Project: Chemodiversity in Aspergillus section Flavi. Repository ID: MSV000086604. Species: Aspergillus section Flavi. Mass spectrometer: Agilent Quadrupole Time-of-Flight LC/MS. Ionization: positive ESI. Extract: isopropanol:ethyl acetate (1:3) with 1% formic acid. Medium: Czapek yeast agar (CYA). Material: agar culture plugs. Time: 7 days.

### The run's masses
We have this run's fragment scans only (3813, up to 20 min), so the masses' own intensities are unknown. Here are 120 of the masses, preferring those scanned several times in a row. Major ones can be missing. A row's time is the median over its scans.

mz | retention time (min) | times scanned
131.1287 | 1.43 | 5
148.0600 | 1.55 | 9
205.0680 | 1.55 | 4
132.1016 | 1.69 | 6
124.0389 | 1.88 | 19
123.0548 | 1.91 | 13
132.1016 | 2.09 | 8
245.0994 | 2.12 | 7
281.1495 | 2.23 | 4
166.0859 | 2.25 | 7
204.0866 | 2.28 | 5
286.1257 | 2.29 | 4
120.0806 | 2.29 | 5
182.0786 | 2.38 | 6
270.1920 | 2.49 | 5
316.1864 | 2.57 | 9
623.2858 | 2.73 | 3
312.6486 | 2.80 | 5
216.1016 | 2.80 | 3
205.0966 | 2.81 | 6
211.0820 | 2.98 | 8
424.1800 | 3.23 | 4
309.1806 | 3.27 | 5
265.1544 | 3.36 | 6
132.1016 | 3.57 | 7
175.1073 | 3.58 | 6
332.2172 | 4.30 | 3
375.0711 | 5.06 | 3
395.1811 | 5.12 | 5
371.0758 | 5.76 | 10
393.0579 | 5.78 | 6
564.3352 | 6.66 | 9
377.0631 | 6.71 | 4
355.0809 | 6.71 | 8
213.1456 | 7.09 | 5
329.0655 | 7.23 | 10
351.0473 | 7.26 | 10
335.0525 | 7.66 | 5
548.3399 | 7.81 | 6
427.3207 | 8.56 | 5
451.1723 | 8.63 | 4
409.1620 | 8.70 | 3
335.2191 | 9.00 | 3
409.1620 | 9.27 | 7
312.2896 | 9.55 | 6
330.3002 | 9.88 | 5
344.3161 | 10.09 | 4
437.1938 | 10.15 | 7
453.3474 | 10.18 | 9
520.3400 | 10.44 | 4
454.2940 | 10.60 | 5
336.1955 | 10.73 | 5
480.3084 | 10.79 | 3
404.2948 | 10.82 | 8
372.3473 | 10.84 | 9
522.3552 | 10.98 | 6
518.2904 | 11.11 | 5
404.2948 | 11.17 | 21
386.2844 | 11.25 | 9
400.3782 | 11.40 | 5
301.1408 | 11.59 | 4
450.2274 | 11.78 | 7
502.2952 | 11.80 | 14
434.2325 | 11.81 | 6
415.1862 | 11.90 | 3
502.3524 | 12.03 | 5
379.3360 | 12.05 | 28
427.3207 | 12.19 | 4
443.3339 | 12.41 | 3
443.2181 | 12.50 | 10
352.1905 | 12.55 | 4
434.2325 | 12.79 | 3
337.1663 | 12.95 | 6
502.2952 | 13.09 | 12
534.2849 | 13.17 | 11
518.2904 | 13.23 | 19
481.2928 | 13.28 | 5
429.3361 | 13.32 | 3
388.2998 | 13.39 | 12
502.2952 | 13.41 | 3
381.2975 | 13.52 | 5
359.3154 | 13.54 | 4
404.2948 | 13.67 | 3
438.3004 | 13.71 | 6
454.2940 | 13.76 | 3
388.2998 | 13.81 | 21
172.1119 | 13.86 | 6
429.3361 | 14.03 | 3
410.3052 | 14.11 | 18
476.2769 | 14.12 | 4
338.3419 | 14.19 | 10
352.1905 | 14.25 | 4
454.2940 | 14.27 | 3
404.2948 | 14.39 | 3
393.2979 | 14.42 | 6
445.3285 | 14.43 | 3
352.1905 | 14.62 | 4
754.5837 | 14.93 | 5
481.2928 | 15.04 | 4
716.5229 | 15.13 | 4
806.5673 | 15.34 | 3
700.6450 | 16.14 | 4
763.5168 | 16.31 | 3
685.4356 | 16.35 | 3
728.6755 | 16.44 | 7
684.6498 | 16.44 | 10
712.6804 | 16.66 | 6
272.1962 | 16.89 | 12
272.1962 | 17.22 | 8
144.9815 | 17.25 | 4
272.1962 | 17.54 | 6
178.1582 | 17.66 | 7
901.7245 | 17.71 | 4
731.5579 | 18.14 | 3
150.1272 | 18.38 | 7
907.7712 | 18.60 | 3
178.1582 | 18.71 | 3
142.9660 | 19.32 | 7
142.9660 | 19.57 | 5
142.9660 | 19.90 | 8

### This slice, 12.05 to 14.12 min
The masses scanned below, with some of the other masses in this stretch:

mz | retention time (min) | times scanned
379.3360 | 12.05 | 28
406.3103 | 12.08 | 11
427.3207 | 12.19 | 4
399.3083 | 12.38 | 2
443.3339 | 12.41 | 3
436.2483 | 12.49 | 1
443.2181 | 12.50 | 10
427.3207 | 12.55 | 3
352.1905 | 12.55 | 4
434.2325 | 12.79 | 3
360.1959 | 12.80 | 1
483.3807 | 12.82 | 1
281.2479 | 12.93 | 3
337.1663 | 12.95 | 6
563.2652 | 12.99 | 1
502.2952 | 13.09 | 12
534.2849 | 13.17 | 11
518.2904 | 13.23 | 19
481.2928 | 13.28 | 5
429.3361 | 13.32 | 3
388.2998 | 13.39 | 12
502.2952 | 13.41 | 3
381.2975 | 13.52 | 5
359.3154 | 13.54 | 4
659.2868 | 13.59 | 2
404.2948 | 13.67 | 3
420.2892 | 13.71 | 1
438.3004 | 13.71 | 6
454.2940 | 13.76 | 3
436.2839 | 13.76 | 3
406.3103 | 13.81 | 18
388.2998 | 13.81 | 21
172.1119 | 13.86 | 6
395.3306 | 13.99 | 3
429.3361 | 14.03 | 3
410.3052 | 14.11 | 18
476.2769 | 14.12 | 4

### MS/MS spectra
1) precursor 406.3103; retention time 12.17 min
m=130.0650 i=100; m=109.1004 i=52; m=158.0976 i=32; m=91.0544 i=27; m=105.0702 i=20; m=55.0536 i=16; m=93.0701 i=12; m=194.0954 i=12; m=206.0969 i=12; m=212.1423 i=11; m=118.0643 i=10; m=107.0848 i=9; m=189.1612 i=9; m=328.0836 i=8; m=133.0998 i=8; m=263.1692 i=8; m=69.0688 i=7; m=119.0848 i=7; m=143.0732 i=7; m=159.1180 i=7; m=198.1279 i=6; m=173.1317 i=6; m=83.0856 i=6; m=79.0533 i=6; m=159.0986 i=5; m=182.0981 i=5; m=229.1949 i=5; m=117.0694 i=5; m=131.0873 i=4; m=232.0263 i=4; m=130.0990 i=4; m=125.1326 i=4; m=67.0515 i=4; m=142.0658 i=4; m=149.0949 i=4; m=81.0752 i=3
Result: Tentative composition C28H40NO+.
Peaks:
- m/z 55.0536 C4H7+
- m/z 69.0688 C5H9+
- m/z 79.0533 C6H7+
- m/z 83.0856 C6H11+
- m/z 91.0544 C7H7+
- m/z 93.0701 C7H9+
- m/z 105.0702 C8H9+
- m/z 107.0848 C8H11+
- m/z 109.1004 C8H13+
- m/z 117.0694 C9H9+
- m/z 118.0643 C8H8N+
- m/z 119.0848 C9H11+
- m/z 130.0650 C9H8N+
- m/z 133.0998 C10H13+
- m/z 173.1317 C13H17+
- m/z 194.0954 C14H12N+
- m/z 198.1279 C14H16N+
- m/z 206.0969 C15H12N+
- m/z 212.1423 C15H18N+
- m/z 229.1949 C17H25+
Ranked candidates for C28H39NO [M+H]+:
- CC(C)=CCCC1(C)C2=C(CCC1O)C(C)(Cc1c[nH]c3ccccc13)C(C)CC2 (10%)
- Nominine, C=C1CCC2(C)C(C)CCC(O)C2(CCC=C(C)C)C1Cc1c[nH]c2ccccc12 (9%)
- Petromindole, CC12CCC3C(C)(CCC4C(C)(C)C(O)CCC43C)C1Cc1c[nH]c3cccc2c13 (8%)
- not listed (73%)

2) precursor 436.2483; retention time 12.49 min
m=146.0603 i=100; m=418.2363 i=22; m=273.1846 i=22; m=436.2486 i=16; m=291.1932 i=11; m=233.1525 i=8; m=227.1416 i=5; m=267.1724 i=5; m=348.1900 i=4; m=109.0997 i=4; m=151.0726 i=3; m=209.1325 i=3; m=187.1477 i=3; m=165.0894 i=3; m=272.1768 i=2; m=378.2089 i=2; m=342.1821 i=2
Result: Tentative composition C27H34NO4+.
Peaks:
- m/z 146.0603 C9H8NO+
- m/z 227.1416 C16H19O+
- m/z 233.1525 C15H21O2+
- m/z 267.1724 C19H23O+
- m/z 273.1846 C18H25O2+
- m/z 291.1932 C18H27O3+
- m/z 418.2363 C27H32NO3+ (loss of H2O)
- m/z 436.2486 C27H34NO4+ precursor

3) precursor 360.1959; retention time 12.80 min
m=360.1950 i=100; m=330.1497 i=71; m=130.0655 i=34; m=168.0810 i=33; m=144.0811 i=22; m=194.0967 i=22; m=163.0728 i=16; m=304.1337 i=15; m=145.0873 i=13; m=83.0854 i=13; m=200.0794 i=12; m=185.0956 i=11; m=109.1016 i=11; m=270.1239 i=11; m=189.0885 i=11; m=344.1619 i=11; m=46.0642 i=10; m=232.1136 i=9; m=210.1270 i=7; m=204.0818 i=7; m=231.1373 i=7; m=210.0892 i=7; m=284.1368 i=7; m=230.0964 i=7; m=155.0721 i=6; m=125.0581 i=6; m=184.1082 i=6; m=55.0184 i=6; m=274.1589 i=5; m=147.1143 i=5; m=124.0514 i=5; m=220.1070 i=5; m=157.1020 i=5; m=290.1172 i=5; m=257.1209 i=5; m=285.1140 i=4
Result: Neutral losses: C4H8 to 304.1337. Low-mass fragments fit 157.1020 C12H13+, 144.0811 C10H10N+, 130.0655 C9H8N+, 109.1016 C8H13+, 83.0854 C6H11+, 55.0184 C3H3O+, 46.0642 C2H8N+. Possible markers: 130.0655 (indole methylene).

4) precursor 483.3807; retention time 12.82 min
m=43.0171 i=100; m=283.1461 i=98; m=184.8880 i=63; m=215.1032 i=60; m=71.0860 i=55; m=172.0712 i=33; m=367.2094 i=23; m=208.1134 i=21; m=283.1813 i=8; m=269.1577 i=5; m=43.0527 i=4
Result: Low-mass fragments fit 71.0860 C5H11+, 43.0171 C2H3O+.

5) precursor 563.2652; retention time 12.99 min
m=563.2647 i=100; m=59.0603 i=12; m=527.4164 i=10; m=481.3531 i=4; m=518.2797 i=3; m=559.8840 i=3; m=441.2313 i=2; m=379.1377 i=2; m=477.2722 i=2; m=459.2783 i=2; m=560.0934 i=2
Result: Tentative composition C34H35N4O4+. A better scan would help confirm this.

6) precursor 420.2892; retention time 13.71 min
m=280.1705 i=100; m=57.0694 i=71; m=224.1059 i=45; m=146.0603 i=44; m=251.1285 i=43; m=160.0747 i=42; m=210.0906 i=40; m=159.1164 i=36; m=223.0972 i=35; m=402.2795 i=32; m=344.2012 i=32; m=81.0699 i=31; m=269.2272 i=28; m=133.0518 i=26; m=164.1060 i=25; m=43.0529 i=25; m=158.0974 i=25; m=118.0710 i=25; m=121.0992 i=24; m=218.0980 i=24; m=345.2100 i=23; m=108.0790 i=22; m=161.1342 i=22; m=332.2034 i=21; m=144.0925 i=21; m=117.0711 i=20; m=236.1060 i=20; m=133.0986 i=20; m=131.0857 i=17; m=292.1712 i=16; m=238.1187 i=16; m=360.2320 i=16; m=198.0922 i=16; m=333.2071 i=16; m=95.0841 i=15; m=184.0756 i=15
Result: Tentative composition C28H38NO2+. A better scan would help confirm this.
Peaks:
- m/z 43.0529 C3H7+
- m/z 57.0694 C4H9+
- m/z 81.0699 C6H9+
- m/z 95.0841 C7H11+
- m/z 131.0857 C10H11+
- m/z 146.0603 C9H8NO+
- m/z 159.1164 C12H15+
- m/z 160.0747 C10H10NO+
- m/z 164.1060 C10H14NO+
- m/z 184.0756 C12H10NO+
- m/z 198.0922 C13H12NO+
- m/z 210.0906 C14H12NO+
- m/z 224.1059 C15H14NO+
- m/z 236.1060 C16H14NO+
- m/z 269.2272 C20H29+
- m/z 280.1705 C19H22NO+
- m/z 292.1712 C20H22NO+
- m/z 360.2320 C25H30NO+ (loss of C3H8O)
- m/z 402.2795 C28H36NO+ (loss of H2O)

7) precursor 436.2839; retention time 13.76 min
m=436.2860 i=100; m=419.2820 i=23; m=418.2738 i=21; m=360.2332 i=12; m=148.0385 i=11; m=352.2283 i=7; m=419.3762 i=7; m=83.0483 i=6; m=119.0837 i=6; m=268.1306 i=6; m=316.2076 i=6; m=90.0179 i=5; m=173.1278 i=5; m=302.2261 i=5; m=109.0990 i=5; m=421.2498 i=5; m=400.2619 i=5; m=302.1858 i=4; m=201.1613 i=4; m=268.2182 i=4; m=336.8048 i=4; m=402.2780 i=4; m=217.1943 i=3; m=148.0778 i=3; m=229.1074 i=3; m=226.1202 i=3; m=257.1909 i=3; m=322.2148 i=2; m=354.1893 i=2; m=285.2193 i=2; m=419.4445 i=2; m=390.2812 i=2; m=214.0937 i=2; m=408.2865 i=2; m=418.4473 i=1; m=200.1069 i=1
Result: Tentative composition C28H38NO3+.
Peaks:
- m/z 83.0483 C5H7O+
- m/z 90.0179 C2H4NO3+
- m/z 148.0385 C8H6NO2+
- m/z 200.1069 C13H14NO+
- m/z 217.1943 C16H25+
- m/z 226.1202 C15H16NO+
- m/z 257.1909 C18H25O+
- m/z 268.1306 C17H18NO2+
- m/z 285.2193 C20H29O+
- m/z 316.2076 C23H26N+
- m/z 322.2148 C22H28NO+
- m/z 352.2283 C23H30NO2+ (loss of C5H8O)
- m/z 360.2332 C25H30NO+ (loss of C3H8O2)
- m/z 390.2812 C27H36NO+ (loss of CH2O2)
- m/z 400.2619 C28H34NO+ (loss of 2 H2O)
- m/z 408.2865 C27H38NO2+ (loss of CO)
- m/z 418.2738 C28H36NO2+ (loss of H2O)
- m/z 436.2860 C28H38NO3+ precursor

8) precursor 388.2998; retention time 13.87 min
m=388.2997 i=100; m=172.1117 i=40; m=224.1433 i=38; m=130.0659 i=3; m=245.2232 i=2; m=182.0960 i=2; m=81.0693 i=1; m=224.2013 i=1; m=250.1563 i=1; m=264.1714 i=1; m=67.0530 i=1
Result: The ion is C28H38N+.
Peaks:
- m/z 130.0659 C9H8N+
- m/z 172.1117 C12H14N+
- m/z 182.0960 C13H12N+
- m/z 224.1433 C16H18N+
- m/z 388.2997 C28H38N+ precursor

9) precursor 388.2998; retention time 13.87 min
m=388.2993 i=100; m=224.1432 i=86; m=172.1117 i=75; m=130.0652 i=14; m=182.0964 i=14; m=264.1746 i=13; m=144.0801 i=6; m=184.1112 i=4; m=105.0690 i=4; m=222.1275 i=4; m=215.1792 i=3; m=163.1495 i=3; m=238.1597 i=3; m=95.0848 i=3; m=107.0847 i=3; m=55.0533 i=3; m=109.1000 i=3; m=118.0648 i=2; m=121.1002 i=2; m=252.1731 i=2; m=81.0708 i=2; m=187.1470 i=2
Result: The ion is C28H38N+.
Peaks:
- m/z 105.0690 C8H9+
- m/z 130.0652 C9H8N+
- m/z 144.0801 C10H10N+
- m/z 172.1117 C12H14N+
- m/z 182.0964 C13H12N+
- m/z 184.1112 C13H14N+
- m/z 222.1275 C16H16N+
- m/z 224.1432 C16H18N+
- m/z 264.1746 C19H22N+
- m/z 388.2993 C28H38N+ precursor

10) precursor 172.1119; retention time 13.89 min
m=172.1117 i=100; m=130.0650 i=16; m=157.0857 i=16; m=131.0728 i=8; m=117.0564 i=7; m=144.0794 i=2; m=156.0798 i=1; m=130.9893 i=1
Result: The ion is C12H14N+.
Peaks:
- m/z 130.0650 C9H8N+ (loss of C3H6)
- m/z 144.0794 C10H10N+ (loss of C2H4)
- m/z 156.0798 C11H10N+ (loss of CH4)
- m/z 172.1117 C12H14N+ precursor

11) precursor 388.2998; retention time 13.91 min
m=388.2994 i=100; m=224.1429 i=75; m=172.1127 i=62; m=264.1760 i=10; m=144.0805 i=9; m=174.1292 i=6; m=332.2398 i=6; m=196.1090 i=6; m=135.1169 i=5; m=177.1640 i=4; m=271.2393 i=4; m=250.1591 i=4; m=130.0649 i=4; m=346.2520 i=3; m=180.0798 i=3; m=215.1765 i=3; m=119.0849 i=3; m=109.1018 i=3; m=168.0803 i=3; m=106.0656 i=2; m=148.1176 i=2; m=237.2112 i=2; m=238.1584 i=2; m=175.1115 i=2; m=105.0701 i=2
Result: The ion is C28H38N+.
Peaks:
- m/z 130.0649 C9H8N+
- m/z 135.1169 C10H15+
- m/z 144.0805 C10H10N+
- m/z 172.1127 C12H14N+
- m/z 177.1640 C13H21+
- m/z 180.0798 C13H10N+
- m/z 224.1429 C16H18N+
- m/z 250.1591 C18H20N+
- m/z 264.1760 C19H22N+
- m/z 271.2393 C20H31+
- m/z 346.2520 C25H32N+ (loss of C3H6)
- m/z 388.2994 C28H38N+ precursor

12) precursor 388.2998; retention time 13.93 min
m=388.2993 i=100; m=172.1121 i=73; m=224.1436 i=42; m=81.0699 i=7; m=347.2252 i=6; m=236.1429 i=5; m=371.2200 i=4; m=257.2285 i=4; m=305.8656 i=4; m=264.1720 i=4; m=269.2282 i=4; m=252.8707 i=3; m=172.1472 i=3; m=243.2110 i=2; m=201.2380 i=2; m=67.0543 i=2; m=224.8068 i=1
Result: The ion is C28H38N+.
Peaks:
- m/z 81.0699 C6H9+
- m/z 172.1121 C12H14N+
- m/z 224.1436 C16H18N+
- m/z 236.1429 C17H18N+
- m/z 264.1720 C19H22N+
- m/z 388.2993 C28H38N+ precursor

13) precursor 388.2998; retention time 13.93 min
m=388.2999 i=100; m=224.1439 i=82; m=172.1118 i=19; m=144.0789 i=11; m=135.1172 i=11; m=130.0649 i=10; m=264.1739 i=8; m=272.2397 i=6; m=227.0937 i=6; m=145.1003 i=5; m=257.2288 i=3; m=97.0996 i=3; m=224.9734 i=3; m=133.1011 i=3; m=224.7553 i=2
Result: The ion is C28H38N+.
Peaks:
- m/z 97.0996 C7H13+
- m/z 130.0649 C9H8N+
- m/z 135.1172 C10H15+
- m/z 145.1003 C11H13+
- m/z 172.1118 C12H14N+
- m/z 224.1439 C16H18N+
- m/z 264.1739 C19H22N+
- m/z 388.2999 C28H38N+ precursor

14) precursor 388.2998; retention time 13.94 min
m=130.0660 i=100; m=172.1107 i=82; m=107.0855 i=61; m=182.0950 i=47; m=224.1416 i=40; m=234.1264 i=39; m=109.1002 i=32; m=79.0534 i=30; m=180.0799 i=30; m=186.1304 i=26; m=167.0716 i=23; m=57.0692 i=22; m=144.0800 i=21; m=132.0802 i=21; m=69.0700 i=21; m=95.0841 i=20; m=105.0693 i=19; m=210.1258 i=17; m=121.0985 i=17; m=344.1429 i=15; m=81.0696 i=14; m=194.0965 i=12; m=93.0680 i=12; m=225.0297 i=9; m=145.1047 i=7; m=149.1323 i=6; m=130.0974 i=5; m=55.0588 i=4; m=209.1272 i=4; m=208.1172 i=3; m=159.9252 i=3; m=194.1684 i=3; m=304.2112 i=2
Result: The ion is C28H38N+. A better scan would help confirm this.
Peaks:
- m/z 57.0692 C4H9+
- m/z 69.0700 C5H9+
- m/z 79.0534 C6H7+
- m/z 81.0696 C6H9+
- m/z 95.0841 C7H11+
- m/z 105.0693 C8H9+
- m/z 107.0855 C8H11+
- m/z 109.1002 C8H13+
- m/z 130.0660 C9H8N+
- m/z 132.0802 C9H10N+
- m/z 144.0800 C10H10N+
- m/z 149.1323 C11H17+
- m/z 172.1107 C12H14N+
- m/z 180.0799 C13H10N+
- m/z 182.0950 C13H12N+
- m/z 194.0965 C14H12N+
- m/z 210.1258 C15H16N+
- m/z 224.1416 C16H18N+
- m/z 234.1264 C17H16N+

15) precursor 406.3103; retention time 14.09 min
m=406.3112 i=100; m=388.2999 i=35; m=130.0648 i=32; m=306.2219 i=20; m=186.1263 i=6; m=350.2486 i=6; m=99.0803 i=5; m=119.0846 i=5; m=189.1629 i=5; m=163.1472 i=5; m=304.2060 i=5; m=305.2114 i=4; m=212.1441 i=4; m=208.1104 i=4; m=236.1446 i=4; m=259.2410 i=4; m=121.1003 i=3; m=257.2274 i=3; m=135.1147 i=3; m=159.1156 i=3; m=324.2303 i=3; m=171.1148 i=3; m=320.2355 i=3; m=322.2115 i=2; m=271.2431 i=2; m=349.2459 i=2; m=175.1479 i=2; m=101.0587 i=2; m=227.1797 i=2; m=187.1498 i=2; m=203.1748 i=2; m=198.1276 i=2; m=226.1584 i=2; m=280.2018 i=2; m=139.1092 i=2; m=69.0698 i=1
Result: Ion C28H40NO+, likely [M+H]+ of C28H39NO; structure open.
Peaks:
- m/z 69.0698 C5H9+
- m/z 99.0803 C6H11O+
- m/z 119.0846 C9H11+
- m/z 121.1003 C9H13+
- m/z 130.0648 C9H8N+
- m/z 159.1156 C12H15+
- m/z 163.1472 C12H19+
- m/z 175.1479 C13H19+
- m/z 186.1263 C13H16N+
- m/z 189.1629 C14H21+
- m/z 198.1276 C14H16N+
- m/z 208.1104 C15H14N+
- m/z 212.1441 C15H18N+
- m/z 226.1584 C16H20N+
- m/z 227.1797 C17H23+
- m/z 236.1446 C17H18N+
- m/z 257.2274 C19H29+
- m/z 259.2410 C19H31+
- m/z 271.2431 C20H31+
- m/z 304.2060 C22H26N+
- m/z 306.2219 C22H28N+
- m/z 320.2355 C23H30N+ (loss of C5H10O)
- m/z 324.2303 C22H30NO+ (loss of C6H10)
- m/z 350.2486 C24H32NO+ (loss of C4H8)
- m/z 388.2999 C28H38N+ (loss of H2O)
- m/z 406.3112 C28H40NO+ precursor
Ranked candidates for C28H39NO [M+H]+:
- Nominine, C=C1CCC2(C)C(C)CCC(O)C2(CCC=C(C)C)C1Cc1c[nH]c2ccccc12 (32%)
- CC(C)=CCCC1(C)C2=C(CCC1O)C(C)(Cc1c[nH]c3ccccc13)C(C)CC2 (7%)
- Emeniveol, C=C1C(Cc2c[nH]c3ccccc23)CCC2C1(C)CCC(O)C2(C)CCC=C(C)C (3%)
- not listed (58%)

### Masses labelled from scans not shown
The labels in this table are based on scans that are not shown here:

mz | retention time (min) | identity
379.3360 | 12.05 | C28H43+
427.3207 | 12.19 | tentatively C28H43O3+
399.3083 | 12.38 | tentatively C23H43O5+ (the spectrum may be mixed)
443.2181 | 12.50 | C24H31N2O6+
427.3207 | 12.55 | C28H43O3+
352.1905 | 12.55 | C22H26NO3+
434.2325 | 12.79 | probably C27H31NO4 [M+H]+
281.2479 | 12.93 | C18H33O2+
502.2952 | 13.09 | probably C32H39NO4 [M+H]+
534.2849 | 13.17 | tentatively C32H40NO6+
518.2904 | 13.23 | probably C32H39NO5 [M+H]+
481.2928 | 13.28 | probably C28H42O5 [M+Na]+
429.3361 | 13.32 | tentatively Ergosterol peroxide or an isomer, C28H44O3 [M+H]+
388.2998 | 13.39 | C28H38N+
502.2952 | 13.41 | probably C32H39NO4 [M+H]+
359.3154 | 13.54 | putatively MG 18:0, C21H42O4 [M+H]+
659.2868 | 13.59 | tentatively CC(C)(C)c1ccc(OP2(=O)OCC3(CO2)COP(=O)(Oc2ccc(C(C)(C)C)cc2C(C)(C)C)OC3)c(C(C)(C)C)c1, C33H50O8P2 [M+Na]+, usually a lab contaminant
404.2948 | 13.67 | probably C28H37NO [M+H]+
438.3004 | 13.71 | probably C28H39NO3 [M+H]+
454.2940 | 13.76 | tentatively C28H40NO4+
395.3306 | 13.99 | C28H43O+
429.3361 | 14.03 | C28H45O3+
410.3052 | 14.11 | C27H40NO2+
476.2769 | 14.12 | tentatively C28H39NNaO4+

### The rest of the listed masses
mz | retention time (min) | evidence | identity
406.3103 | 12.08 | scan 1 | tentatively C28H40NO+
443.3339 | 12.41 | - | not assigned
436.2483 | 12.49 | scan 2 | tentatively C27H34NO4+
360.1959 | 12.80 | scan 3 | not assigned
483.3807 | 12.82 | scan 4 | not assigned
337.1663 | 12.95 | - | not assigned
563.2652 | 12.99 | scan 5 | tentatively C34H35N4O4+
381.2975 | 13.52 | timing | probably [M+Na]+ of the molecule that gives 359.3154 (putatively MG 18:0)
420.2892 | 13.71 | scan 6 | tentatively C28H38NO2+
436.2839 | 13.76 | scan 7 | tentatively C28H38NO3+
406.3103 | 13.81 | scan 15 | probably C28H39NO [M+H]+
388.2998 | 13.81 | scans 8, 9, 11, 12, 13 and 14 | C28H38N+
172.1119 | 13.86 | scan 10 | C12H14N+

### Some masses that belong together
- At 13.54 min, 2 masses probably come from one molecule, putatively MG 18:0 (C21H42O4): 359.3154 [M+H]+ and 381.2975 [M+Na]+.